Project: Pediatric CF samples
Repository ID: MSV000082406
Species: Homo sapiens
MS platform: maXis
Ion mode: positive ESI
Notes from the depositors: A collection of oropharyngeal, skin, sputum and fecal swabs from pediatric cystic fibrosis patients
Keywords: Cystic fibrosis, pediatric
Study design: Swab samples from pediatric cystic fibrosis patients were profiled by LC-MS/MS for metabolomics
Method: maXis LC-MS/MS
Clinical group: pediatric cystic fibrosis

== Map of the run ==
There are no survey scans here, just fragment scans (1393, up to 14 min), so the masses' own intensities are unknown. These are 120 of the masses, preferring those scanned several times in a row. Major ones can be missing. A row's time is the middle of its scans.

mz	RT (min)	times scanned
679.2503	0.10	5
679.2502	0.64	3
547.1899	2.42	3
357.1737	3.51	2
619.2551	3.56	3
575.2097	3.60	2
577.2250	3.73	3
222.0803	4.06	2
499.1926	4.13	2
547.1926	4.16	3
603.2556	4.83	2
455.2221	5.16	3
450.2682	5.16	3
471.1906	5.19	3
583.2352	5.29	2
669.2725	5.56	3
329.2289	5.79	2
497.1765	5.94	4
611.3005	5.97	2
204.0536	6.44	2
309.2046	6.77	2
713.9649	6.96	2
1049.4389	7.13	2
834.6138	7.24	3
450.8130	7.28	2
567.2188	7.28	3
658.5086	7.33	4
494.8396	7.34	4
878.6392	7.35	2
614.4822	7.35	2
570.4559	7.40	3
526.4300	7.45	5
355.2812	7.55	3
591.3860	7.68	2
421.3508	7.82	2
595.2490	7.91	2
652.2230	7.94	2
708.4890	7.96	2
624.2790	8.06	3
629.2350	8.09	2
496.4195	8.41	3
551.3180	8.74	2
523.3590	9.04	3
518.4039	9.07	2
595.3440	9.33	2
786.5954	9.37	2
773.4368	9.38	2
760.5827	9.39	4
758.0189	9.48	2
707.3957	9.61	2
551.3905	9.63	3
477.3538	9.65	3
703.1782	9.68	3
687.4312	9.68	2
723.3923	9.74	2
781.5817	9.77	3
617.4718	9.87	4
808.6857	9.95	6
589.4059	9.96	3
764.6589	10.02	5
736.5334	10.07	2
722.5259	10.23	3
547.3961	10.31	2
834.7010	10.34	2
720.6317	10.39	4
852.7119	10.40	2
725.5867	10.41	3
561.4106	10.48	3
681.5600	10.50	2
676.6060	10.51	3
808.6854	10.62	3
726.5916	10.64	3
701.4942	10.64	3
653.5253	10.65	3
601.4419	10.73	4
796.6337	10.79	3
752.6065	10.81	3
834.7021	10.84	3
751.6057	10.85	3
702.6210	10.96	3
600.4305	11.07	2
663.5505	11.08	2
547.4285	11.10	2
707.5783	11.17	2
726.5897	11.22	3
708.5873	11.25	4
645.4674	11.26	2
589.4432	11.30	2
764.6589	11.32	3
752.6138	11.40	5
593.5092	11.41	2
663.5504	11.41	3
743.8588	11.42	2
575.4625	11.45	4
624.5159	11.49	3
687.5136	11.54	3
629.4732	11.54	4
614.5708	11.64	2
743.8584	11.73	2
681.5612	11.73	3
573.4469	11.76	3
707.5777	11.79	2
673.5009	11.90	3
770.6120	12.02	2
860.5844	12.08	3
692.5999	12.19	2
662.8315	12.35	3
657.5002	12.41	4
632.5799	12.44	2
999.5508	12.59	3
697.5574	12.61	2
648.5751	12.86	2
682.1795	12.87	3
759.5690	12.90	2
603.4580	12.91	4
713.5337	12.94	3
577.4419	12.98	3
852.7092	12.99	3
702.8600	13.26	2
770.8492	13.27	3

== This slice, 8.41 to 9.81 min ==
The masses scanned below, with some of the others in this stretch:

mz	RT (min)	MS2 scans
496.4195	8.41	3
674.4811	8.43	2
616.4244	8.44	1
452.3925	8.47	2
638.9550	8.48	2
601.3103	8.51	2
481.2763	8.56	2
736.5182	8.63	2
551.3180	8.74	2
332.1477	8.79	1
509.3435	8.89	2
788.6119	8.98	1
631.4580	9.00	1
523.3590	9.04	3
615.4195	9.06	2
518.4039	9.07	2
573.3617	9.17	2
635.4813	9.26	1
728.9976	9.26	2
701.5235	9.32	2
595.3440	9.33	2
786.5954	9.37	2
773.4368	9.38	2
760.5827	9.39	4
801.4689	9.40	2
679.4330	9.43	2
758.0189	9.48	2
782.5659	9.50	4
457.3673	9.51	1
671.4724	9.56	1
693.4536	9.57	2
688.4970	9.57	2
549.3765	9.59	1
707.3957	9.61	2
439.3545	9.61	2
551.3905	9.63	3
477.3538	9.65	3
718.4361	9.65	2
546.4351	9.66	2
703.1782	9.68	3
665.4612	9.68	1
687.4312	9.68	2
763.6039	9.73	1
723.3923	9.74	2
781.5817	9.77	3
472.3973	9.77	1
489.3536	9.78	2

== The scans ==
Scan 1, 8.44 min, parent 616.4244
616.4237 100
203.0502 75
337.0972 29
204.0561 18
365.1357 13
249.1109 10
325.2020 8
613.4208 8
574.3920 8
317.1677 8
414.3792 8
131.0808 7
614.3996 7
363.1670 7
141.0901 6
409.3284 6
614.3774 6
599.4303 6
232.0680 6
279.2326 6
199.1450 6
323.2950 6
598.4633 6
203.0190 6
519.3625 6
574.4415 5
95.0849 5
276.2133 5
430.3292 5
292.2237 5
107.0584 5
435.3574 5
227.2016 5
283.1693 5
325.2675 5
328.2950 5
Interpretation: Fragments with one fitting formula: 131.0808 C5H11N2O2+, 95.0849 C7H11+.

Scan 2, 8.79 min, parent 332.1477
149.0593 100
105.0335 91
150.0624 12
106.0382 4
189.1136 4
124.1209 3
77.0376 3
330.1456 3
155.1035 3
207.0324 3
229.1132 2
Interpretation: Best structure, with high confidence: Diethylene glycol dibenzoate, O=C(OCCOCCOC(=O)c1ccccc1)c1ccccc1 (C18H18O5, [M+NH4]+). Estimated probability 0.95. Likely class: Benzene and substituted derivatives.
Peak formulas, by exact mass: 149.0593 C9H9O2+ (piece *CCOC(=O)c1ccccc1); 105.0335 C7H5O+ benzoyl
Chance of each structure for C18H18O5 [M+NH4]+: Diethylene glycol dibenzoate, O=C(OCCOCCOC(=O)c1ccccc1)c1ccccc1 (0.95); other (0.05)

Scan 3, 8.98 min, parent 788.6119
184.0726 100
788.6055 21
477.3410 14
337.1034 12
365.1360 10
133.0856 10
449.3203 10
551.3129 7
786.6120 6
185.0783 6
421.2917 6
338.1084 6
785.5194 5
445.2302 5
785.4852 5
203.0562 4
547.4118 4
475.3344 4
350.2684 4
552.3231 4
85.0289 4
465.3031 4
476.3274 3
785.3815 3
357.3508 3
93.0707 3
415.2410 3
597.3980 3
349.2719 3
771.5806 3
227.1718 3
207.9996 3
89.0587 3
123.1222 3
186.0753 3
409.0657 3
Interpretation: [M+H]+ of PC 36:1, C44H86NO8P (rule-based lipid annotation).
Peak formulas, by exact mass: 788.6055 precursor; 547.4118 C30H60O6P+; 421.2917 C25H41O5+; 337.1034 C13H22O8P+; 184.0726 C5H15NO4P+

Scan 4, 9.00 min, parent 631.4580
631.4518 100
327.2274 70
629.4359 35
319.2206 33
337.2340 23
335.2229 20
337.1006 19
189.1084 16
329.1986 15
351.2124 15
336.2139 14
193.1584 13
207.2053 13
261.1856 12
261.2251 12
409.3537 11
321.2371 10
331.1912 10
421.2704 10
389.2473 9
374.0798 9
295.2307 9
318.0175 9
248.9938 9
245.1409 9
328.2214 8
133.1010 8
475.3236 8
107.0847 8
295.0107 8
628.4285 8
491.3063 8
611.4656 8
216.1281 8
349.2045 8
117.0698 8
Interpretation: Fragments with one fitting formula: 133.1010 C10H13+, 117.0698 C9H9+, 107.0847 C8H11+.

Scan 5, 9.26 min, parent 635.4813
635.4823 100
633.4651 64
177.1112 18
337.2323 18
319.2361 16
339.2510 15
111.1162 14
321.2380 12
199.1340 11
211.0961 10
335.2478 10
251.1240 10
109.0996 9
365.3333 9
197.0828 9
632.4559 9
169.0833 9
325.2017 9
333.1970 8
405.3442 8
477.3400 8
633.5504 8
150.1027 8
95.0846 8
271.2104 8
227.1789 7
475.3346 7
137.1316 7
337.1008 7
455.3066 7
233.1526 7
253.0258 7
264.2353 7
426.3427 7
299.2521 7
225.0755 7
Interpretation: Fragments with one fitting formula: 137.1316 C10H17+, 111.1162 C8H15+, 95.0846 C7H11+.

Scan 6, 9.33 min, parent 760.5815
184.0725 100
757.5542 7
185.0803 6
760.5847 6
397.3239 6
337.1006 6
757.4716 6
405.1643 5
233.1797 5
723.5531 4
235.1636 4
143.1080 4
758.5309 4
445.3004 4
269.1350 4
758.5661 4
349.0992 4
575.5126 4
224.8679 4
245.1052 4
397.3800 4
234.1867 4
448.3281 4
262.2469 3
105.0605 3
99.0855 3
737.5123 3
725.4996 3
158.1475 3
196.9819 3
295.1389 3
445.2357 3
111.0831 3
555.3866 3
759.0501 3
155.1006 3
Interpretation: [M+H]+ of PC 34:1, C42H82NO8P (rule-based lipid annotation). Sum composition; the individual chains are not resolved.
Peak formulas, by exact mass: 760.5847 precursor; 185.0803 C9H13O4+; 184.0725 C5H15NO4P+

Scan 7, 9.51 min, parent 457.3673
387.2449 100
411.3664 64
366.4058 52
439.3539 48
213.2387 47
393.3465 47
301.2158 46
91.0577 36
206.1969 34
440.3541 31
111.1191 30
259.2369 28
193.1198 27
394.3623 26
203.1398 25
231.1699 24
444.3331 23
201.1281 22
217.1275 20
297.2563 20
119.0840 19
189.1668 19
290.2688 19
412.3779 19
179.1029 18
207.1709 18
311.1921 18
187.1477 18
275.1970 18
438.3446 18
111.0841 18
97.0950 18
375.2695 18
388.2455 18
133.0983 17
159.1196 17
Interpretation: Best ion formula, uncertain: C30H49O3+. Some main peaks are unassigned, so the spectrum may be mixed.

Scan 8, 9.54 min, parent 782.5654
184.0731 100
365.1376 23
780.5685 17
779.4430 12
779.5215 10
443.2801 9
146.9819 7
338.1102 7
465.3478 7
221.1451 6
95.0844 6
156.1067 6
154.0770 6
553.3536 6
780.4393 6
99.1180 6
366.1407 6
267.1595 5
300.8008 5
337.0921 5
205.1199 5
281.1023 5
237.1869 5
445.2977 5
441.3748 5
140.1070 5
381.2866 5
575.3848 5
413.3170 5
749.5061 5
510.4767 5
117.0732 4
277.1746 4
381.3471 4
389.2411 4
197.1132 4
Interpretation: Ion formula C42H82NNaO8P+; adduct and structure open. Another ion of the same compound would help confirm this. Estimated probability 0.95.
Peak formulas, by exact mass: 389.2411 C18H39NaO5P+; 267.1595 C15H23O4+; 205.1199 C11H18NaO2+; 197.1132 C9H18NaO3+; 146.9819 C2H5NaO4P+; 140.1070 C8H14NO+; 95.0844 C7H11+

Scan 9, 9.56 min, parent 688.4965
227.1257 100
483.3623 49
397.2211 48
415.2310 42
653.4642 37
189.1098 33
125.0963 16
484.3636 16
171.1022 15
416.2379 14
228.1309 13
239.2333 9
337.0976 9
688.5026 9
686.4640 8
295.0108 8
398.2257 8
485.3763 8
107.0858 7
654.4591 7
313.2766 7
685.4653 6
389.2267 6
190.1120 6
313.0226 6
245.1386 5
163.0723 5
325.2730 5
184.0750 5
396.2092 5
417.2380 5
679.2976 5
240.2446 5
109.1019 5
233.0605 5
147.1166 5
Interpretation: Ion formula C37H70NO10+; adduct and structure open.

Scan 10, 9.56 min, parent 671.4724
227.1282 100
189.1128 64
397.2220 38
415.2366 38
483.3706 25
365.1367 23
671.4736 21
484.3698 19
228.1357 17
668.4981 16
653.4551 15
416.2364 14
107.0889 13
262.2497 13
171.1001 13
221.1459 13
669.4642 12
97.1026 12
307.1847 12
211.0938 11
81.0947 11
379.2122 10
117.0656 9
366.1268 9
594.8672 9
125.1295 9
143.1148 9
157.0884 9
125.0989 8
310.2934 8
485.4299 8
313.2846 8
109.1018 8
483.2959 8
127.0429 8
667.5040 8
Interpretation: Ion formula C37H67O10+; adduct and structure open. This scan alone may not settle the call.

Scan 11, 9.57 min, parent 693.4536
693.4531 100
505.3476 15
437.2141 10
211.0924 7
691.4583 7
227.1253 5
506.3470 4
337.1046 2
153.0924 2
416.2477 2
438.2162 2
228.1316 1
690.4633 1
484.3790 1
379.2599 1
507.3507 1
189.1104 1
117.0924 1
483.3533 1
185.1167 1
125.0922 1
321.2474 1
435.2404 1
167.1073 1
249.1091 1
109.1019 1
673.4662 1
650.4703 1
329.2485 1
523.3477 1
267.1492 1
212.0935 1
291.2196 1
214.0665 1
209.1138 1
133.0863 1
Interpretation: Best ion formula, uncertain: C37H66NaO10+.
Peak formulas, by exact mass: 693.4531 precursor; 523.3477 C26H51O10+; 505.3476 C28H50NaO6+; 483.3533 C24H51O9+; 437.2141 C21H34NaO8+; 249.1091 C12H18NaO4+; 227.1253 C10H20NaO4+; 211.0924 C9H16NaO4+; 209.1138 C10H18NaO3+; 185.1167 C10H17O3+

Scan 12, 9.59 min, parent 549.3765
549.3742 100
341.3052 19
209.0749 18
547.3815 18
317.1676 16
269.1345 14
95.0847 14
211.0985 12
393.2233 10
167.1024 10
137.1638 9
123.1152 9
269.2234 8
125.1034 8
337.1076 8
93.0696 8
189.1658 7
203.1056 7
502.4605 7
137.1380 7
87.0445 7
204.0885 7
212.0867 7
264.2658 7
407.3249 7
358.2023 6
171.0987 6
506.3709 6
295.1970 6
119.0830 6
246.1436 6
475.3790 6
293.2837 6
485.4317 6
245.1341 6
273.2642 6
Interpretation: Best ion formula, uncertain: C32H53O7+.

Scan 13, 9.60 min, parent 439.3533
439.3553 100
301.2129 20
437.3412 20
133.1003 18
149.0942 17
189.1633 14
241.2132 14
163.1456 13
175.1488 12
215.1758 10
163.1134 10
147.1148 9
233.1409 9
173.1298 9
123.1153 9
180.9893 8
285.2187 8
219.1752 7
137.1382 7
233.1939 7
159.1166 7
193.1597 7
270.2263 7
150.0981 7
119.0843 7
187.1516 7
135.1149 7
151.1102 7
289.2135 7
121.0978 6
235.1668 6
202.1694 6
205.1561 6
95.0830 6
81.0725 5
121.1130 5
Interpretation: Best ion formula, uncertain: C28H48NaO2+. Estimated probability 0.69.
Peak formulas, by exact mass: 439.3553 precursor; 301.2129 C18H30NaO2+; 289.2135 C17H30NaO2+; 285.2187 C18H30NaO+; 235.1668 C13H24NaO2+; 205.1561 C12H22NaO+; 189.1633 C14H21+; 159.1166 C12H15+; 149.0942 C8H14NaO+; 133.1003 C10H13+; 119.0843 C9H11+

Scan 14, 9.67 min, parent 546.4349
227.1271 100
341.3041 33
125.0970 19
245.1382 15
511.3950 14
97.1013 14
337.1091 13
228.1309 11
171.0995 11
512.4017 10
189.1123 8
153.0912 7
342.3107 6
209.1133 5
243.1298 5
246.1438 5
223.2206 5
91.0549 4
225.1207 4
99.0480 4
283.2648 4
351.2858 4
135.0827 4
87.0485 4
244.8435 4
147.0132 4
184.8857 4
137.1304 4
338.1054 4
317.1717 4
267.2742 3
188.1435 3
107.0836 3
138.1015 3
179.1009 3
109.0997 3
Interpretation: Best ion formula, uncertain: C30H60NO7+. This scan alone may not settle the call. Estimated probability 0.82.
Peak formulas, by exact mass: 341.3041 C21H41O3+; 245.1382 C12H21O5+; 227.1271 C12H19O4+; 189.1123 C9H17O4+; 153.0912 C9H13O2+; 97.1013 C7H13+; 91.0549 C7H7+

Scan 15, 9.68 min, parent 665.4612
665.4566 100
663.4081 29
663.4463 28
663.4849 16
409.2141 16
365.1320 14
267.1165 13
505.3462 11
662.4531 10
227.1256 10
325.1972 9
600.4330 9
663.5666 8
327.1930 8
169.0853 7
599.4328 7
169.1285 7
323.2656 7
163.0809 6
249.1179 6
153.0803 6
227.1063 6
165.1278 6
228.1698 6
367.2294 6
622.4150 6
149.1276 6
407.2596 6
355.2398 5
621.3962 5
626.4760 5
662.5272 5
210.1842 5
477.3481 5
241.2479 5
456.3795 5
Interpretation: Fragments with one fitting formula: 165.1278 C11H17O+, 149.1276 C6H17N2O2+.

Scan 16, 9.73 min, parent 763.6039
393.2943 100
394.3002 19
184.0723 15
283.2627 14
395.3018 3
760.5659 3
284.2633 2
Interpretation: Best ion formula, uncertain: C44H84NaO8+. This scan alone may not settle the call. Estimated probability 0.76.
Peak formulas, by exact mass: 393.2943 C22H42NaO4+; 283.2627 C18H35O2+

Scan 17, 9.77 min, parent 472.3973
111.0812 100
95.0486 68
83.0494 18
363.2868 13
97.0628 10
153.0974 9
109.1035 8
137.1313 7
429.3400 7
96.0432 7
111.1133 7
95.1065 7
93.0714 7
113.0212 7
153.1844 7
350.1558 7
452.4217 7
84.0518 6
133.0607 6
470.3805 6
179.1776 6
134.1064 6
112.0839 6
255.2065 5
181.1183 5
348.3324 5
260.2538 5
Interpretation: Best ion formula, uncertain: C27H54NO5+.

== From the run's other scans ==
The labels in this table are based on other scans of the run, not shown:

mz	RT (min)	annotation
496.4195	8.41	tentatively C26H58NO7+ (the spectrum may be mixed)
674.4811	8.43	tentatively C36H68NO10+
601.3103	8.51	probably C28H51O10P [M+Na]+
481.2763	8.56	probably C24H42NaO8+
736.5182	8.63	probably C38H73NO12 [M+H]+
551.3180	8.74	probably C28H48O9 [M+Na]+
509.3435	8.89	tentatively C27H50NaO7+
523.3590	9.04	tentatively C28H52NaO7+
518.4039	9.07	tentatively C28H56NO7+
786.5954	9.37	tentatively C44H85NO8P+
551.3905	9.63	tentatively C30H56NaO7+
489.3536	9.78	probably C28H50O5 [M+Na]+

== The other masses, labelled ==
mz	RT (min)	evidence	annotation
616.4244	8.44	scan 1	unknown
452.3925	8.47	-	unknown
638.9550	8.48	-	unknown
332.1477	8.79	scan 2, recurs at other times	Diethylene glycol dibenzoate, C18H18O5 [M+NH4]+, usually a lab contaminant (perhaps background, or a peak's tail)
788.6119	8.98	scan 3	PC 36:1, C44H86NO8P [M+H]+
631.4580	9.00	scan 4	unknown
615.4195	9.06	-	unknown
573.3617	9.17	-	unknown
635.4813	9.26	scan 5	unknown
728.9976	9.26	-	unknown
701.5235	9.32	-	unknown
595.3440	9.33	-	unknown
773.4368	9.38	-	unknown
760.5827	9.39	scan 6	PC 34:1, C42H82NO8P [M+H]+
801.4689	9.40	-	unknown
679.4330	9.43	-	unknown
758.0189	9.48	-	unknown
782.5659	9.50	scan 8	probably C42H82NNaO8P+
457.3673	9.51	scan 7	tentatively C30H49O3+ (the spectrum may be mixed)
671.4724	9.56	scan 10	probably C37H67O10+
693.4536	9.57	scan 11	tentatively C37H66NaO10+
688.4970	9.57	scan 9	probably C37H70NO10+
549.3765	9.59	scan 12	tentatively C32H53O7+
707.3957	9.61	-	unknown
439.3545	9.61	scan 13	tentatively C28H48NaO2+
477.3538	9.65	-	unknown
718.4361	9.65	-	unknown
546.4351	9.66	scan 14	tentatively C30H60NO7+
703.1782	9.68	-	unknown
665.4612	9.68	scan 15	unknown
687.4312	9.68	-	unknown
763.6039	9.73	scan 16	tentatively C44H84NaO8+
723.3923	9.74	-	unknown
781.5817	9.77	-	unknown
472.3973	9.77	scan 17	tentatively C27H54NO5+